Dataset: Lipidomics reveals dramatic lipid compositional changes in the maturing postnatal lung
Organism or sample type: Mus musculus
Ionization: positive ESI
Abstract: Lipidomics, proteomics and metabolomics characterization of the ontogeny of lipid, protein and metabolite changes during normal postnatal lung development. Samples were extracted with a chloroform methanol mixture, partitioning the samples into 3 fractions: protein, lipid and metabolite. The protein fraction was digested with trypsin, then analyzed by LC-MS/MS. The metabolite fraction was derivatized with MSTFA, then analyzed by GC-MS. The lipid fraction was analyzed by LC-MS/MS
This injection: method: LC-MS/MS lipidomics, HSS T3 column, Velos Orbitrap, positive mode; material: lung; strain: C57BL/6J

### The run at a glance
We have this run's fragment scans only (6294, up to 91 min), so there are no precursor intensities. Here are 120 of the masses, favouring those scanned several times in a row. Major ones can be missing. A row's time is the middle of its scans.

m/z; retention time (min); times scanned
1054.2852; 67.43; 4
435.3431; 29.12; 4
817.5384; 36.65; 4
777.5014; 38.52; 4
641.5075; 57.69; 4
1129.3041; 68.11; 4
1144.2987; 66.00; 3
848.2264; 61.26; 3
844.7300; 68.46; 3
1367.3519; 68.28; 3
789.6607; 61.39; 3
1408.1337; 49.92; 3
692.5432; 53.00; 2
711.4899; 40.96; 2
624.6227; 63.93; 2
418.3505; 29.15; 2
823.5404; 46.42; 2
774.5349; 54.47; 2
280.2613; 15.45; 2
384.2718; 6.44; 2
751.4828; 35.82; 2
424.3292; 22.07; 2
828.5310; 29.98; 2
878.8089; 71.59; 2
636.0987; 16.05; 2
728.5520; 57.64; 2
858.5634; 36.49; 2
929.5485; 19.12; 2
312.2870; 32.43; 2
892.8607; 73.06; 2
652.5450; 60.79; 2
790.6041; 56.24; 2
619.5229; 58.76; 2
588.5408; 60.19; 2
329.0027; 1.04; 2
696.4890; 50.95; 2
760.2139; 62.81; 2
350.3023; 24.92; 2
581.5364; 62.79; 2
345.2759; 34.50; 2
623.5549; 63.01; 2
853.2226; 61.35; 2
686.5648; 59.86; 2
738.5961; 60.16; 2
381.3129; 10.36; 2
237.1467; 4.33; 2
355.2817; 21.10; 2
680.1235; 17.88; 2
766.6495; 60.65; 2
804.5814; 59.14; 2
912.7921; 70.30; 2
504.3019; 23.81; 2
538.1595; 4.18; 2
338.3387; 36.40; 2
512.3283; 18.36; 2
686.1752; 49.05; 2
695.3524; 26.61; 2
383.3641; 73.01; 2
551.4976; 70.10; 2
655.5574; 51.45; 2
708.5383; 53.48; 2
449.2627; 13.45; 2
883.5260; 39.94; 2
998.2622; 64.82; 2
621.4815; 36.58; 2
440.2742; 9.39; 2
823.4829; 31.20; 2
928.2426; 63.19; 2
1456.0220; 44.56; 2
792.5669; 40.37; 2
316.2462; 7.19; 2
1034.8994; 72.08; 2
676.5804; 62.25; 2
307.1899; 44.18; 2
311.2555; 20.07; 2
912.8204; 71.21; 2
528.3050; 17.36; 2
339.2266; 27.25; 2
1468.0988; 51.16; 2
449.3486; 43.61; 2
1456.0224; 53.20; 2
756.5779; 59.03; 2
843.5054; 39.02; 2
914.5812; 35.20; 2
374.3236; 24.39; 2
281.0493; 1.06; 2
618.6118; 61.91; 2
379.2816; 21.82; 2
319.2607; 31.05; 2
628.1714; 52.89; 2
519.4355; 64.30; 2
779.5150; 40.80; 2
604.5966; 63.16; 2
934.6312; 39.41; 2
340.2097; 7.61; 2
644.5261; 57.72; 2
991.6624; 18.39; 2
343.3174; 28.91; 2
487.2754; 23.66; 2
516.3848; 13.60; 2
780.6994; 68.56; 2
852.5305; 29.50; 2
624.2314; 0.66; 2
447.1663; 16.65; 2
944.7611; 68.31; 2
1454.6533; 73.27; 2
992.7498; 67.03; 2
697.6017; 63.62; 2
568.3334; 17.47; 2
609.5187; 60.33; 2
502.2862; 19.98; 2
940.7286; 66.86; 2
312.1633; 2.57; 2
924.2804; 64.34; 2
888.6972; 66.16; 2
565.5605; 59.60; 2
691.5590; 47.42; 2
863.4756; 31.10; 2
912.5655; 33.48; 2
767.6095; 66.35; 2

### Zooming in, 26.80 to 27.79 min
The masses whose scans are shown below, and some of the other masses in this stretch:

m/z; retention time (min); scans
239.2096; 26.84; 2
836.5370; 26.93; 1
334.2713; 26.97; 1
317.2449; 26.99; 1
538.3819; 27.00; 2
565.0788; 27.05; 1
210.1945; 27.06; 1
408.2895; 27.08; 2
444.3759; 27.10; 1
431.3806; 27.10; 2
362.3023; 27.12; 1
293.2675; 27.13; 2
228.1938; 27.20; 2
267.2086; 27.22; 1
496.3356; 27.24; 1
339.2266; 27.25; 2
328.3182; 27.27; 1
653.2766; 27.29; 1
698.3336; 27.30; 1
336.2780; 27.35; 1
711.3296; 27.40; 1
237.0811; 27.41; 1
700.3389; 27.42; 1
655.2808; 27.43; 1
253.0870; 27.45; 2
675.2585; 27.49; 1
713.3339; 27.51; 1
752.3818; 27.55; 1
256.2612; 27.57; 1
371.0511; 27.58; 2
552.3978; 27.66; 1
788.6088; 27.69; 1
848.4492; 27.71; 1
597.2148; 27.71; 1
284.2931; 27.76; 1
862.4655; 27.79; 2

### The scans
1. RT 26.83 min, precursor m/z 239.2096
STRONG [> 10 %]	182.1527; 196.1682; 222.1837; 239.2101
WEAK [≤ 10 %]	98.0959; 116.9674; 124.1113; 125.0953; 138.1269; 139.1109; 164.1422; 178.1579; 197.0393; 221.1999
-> Likely formula C14H26N2O ([M+H]+, ion C14H27N2O+). Estimated probability 0.72.
Peak assignments: m/z 98.0959 C6H12N+ | m/z 124.1113 C8H14N+ | m/z 125.0953 C8H13O+ | m/z 138.1269 C9H16N+ | m/z 139.1109 C9H15O+ | m/z 164.1422 C11H18N+ (loss of C3H9NO) | m/z 178.1579 C12H20N+ (loss of C2H7NO) | m/z 182.1527 C11H20NO+ (loss of C3H7N) | m/z 196.1682 C12H22NO+ (loss of C2H5N) | m/z 221.1999 C14H25N2+ (loss of H2O) | m/z 222.1837 C14H24NO+ (loss of NH3) | m/z 239.2101 C14H27N2O+ precursor

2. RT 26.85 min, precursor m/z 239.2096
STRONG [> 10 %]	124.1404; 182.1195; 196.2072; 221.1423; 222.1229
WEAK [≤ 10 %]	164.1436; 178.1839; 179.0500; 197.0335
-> Ion formula C14H27N2O+; adduct and structure open. This scan alone may not settle the call. Some main peaks are unassigned, so the spectrum may be mixed.

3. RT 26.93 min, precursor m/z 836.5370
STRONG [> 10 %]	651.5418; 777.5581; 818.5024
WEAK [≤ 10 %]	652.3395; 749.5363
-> Ion formula probably C46H79NO10P+. Estimated probability 0.64.
Peak assignments: m/z 651.5418 C40H76O4P+ | m/z 818.5024 C46H75O10P+•

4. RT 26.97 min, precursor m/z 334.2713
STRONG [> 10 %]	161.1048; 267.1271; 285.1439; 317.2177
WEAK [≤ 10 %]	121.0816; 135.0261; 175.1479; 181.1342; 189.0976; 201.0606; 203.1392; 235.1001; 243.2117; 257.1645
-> Ion formula probably C21H36NO2+. Some main peaks are unassigned, so the spectrum may be mixed.

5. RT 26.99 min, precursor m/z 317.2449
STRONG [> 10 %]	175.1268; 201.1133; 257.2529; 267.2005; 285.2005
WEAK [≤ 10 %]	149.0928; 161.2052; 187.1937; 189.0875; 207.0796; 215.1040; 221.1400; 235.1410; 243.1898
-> Ion formula probably C21H33O2+. This ion alone may not settle the call. Some main peaks are unassigned, so the spectrum may be mixed.

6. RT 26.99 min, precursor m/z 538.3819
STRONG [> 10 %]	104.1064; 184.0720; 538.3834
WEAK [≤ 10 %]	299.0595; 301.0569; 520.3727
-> [M+H]+ of LPC 19:0, C27H56NO7P (rule-based lipid annotation). The spectrum gives chain length, not branching or attachment site.
Peak assignments: m/z 104.1064 C5H14NO+ | m/z 184.0720 C5H15NO4P+ | m/z 520.3727 C27H55NO6P+ (loss of H2O) | m/z 538.3834 C27H57NO7P+ precursor

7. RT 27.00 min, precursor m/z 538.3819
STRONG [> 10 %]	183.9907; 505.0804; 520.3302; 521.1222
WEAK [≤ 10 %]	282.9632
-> Ion formula probably C27H57NO7P+. Some main peaks are unassigned, so the spectrum may be mixed.

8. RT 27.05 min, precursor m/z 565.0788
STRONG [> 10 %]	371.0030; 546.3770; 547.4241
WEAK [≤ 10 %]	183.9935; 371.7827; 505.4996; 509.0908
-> Ion formula probably C16H27N2O16P2+. This scan alone may not settle the call. Estimated probability 0.71.
Possible structures for C16H26N2O16P2 [M+H]+ (probability): dTDP-D-glucose, Cc1cn(C2CC(O)C(COP(=O)(O)OP(=O)(O)OC3OC(CO)C(O)C(O)C3O)O2)c(=O)[nH]c1=O: 0.24 | TDP-rhamnose, Cc1cn(C2OC(COP(=O)(O)OP(=O)(O)OC3OC(C)C(O)C(O)C3O)C(O)C2O)c(=O)[nH]c1=O: 0.03 | not listed: 0.73
Peak assignments: m/z 371.0030 C9H13N2O10P2+ | m/z 509.0908 C14H27N2O14P2+ (loss of C2O2)

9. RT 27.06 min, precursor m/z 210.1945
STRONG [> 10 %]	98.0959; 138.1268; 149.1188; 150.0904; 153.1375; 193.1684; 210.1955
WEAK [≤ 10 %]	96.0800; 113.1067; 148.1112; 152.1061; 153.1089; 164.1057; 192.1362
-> Likely formula C12H23N3 ([M+H]+, ion C12H24N3+). Estimated probability 0.85.
Peak assignments: m/z 96.0800 C6H10N+ | m/z 98.0959 C6H12N+ | m/z 113.1067 C6H13N2+ (loss of C6H11N) | m/z 138.1268 C9H16N+ (loss of C3H8N2) | m/z 149.1188 C10H15N+• | m/z 153.1375 C9H17N2+ (loss of C3H7N) | m/z 193.1684 C12H21N2+ (loss of NH3) | m/z 210.1955 C12H24N3+ precursor

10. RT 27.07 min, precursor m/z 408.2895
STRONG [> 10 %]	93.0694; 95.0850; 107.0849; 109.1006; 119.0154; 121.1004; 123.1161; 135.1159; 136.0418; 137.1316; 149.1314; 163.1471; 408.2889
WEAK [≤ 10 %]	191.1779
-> Likely formula C24H41NO2S ([M+H]+, ion C24H42NO2S+). Estimated probability 0.95.
Possible structures for C24H41NO2S [M+H]+ (probability): COC(=O)C(N)CSCC=C(C)CCC=C(C)CCC=C(C)CCC=C(C)C: 0.33 | COC(=O)C(CS)NCC=C(C)CCC=C(C)CCC=C(C)CCC=C(C)C: 0.05 | COC(=O)C(N)CSC(C=C(C)CCC=C(C)C)CC=C(C)CCC=C(C)C: 0.03 | not listed: 0.59
Peak assignments: m/z 93.0694 C7H9+ | m/z 95.0850 C7H11+ | m/z 107.0849 C8H11+ | m/z 109.1006 C8H13+ | m/z 119.0154 C4H7O2S+ | m/z 121.1004 C9H13+ | m/z 123.1161 C9H15+ | m/z 135.1159 C10H15+ | m/z 136.0418 C4H10NO2S+ | m/z 137.1316 C10H17+ | m/z 149.1314 C11H17+ | m/z 163.1471 C12H19+ | m/z 191.1779 C14H23+ | m/z 408.2889 C24H42NO2S+ precursor

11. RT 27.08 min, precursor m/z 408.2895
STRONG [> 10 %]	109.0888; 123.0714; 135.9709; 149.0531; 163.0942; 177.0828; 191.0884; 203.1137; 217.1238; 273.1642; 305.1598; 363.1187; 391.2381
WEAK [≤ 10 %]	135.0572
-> Ion formula C24H42NO2S+; adduct and structure open. This scan alone may not settle the call. Some main peaks are unassigned, so the spectrum may be mixed.

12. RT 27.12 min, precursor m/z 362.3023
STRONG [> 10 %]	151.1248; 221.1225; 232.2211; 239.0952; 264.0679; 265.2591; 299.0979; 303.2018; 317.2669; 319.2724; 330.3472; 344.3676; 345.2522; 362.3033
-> Ion formula probably C23H40NO2+. Some main peaks are unassigned, so the spectrum may be mixed.

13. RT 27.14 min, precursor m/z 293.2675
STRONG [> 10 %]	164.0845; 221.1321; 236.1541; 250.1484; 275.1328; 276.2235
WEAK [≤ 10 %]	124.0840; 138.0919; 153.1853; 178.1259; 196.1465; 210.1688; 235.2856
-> Ion formula C17H33N4+; adduct and structure open. This scan alone may not settle the call. Some main peaks are unassigned, so the spectrum may be mixed.

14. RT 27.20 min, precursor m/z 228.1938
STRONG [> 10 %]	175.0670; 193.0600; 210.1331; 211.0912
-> Ion formula C13H26NO2+; adduct and structure open. This scan alone may not settle the call. Some main peaks are unassigned, so the spectrum may be mixed.

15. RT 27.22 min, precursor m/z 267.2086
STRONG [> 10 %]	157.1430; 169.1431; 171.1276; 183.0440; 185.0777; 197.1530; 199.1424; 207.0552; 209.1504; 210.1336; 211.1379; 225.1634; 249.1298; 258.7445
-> Neutral losses: C3H6 to 225.1634.

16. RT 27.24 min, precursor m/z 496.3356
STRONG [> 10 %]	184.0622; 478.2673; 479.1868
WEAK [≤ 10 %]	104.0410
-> Ion formula C24H51NO7P+; adduct and structure open. This scan alone may not settle the call. Some main peaks are unassigned, so the spectrum may be mixed.

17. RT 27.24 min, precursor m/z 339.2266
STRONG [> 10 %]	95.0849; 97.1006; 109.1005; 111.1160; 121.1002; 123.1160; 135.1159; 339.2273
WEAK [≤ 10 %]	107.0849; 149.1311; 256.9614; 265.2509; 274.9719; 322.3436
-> Ion formula probably C21H32NaO2+. Estimated probability 0.56.
Peak assignments: m/z 95.0849 C7H11+ | m/z 97.1006 C7H13+ | m/z 107.0849 C8H11+ | m/z 109.1005 C8H13+ | m/z 111.1160 C8H15+ | m/z 121.1002 C9H13+ | m/z 123.1160 C9H15+ | m/z 135.1159 C10H15+ | m/z 149.1311 C11H17+ | m/z 339.2273 C21H32NaO2+ precursor

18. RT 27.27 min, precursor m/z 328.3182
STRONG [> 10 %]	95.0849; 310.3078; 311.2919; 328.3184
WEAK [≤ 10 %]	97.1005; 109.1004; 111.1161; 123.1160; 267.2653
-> Likely NAE 18:0, CCCCCCCCCCCCCCCCCC(=O)NCCO or a close isomer (C20H41NO2, [M+H]+). Estimated probability 0.70. Class: Organonitrogen compounds.
Peak assignments: m/z 95.0849 C7H11+ | m/z 97.1005 C7H13+ | m/z 109.1004 C8H13+ | m/z 111.1161 C8H15+ | m/z 123.1160 C9H15+ | m/z 310.3078 C20H40NO+ (loss of H2O) | m/z 311.2919 C20H39O2+ (loss of NH3) | m/z 328.3184 C20H42NO2+ precursor

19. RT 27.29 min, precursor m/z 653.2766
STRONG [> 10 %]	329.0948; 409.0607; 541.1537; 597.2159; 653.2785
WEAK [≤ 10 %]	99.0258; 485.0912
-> Neutral losses: C4H8 to 597.2159. Ranked ion formulas (unconfirmed): C36H42N2NaO8+ 0.11.

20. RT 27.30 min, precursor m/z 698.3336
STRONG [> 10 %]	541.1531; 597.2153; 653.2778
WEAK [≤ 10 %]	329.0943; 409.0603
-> Neutral losses: C2H7N to 653.2778. Ranked ion formulas (unconfirmed): C34H52NO14+ 0.19.

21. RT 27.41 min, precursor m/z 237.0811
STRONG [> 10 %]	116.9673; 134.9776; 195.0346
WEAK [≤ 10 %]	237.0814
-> Reads as inorganic or metal-containing ion. Estimated probability 0.93.

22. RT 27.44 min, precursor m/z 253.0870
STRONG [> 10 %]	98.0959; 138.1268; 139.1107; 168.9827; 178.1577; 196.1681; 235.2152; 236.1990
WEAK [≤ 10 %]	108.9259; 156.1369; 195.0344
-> Small ions: 139.1107 C9H15O+.

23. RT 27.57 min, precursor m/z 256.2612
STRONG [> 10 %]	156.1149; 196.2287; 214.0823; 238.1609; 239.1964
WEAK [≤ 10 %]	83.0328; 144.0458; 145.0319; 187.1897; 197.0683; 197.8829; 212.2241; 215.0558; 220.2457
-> Ion formula probably C16H34NO+. Some main peaks are unassigned, so the spectrum may be mixed.

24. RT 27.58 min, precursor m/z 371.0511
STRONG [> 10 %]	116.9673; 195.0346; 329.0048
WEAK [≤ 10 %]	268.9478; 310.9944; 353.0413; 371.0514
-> Reads as metal adduct ion. Estimated probability 0.78.

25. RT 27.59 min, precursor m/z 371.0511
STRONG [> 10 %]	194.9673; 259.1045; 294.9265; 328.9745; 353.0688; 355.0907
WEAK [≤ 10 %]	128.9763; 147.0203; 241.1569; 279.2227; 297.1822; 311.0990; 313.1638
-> Reads as metal adduct ion. This scan alone may not settle the call. Estimated probability 0.76.

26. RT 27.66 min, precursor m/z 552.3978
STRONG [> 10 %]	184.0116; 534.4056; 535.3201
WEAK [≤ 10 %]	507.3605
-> Ion formula probably C28H59NO7P+. Some main peaks are unassigned, so the spectrum may be mixed.

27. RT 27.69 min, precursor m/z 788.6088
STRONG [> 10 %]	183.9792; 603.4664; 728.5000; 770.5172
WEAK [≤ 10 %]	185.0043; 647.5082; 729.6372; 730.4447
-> Tentatively the lipid PC 36:1 (C44H86NO8P, [M+H]+).

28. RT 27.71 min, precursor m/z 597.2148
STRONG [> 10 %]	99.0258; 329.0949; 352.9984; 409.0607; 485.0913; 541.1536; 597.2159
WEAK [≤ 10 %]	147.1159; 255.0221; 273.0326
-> Neutral losses: C4H8 to 541.1536. Small ions: 147.1159 C11H15+.

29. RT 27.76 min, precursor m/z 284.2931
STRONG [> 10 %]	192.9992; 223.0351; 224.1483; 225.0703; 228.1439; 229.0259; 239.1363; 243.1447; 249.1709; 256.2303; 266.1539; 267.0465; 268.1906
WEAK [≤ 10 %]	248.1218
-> Ion formula probably C18H38NO+. This scan alone may not settle the call. Some main peaks are unassigned, so the spectrum may be mixed.

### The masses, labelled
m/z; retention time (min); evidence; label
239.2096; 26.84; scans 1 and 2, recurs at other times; probably C14H26N2O [M+H]+ (perhaps background, or a peak's tail)
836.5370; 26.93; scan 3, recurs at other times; tentatively C46H79NO10P+ (perhaps background, or a peak's tail)
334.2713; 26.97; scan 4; tentatively C21H36NO2+ (the spectrum may be mixed)
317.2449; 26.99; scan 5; tentatively C21H33O2+ (the spectrum may be mixed)
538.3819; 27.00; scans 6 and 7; LPC 19:0, C27H56NO7P [M+H]+
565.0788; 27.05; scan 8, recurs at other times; tentatively C16H27N2O16P2+ (perhaps background, or a peak's tail)
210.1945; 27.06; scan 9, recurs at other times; probably C12H23N3 [M+H]+ (perhaps background, or a peak's tail)
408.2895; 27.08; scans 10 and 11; probably C24H41NO2S [M+H]+
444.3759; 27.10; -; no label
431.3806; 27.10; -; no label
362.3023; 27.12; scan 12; tentatively C23H40NO2+ (the spectrum may be mixed)
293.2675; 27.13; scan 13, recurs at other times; probably C17H33N4+ (the spectrum may be mixed) (perhaps background, or a peak's tail)
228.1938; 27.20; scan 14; probably C13H26NO2+ (the spectrum may be mixed)
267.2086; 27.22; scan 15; no label
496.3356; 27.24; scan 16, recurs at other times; probably C24H51NO7P+ (the spectrum may be mixed) (perhaps background, or a peak's tail)
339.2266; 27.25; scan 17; tentatively C21H32NaO2+
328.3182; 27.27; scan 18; likely NAE 18:0 or an isomer, C20H41NO2 [M+H]+
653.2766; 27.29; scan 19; no label
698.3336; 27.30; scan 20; no label
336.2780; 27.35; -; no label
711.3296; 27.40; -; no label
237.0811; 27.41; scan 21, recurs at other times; probably an inorganic or metal-containing ion (perhaps background, or a peak's tail)
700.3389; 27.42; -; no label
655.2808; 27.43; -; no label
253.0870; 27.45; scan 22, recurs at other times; no label (perhaps background, or a peak's tail)
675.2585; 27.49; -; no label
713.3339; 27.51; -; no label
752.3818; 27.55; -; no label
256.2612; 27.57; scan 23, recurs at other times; tentatively C16H34NO+ (the spectrum may be mixed) (perhaps background, or a peak's tail)
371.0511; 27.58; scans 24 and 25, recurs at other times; probably a metal adduct ion (perhaps background, or a peak's tail)
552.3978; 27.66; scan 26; tentatively C28H59NO7P+ (the spectrum may be mixed)
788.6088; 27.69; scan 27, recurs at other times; tentatively PC 36:1, C44H86NO8P [M+H]+ (perhaps background, or a peak's tail)
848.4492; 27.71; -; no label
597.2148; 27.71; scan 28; no label
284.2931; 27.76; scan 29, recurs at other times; tentatively C18H38NO+ (the spectrum may be mixed) (perhaps background, or a peak's tail)
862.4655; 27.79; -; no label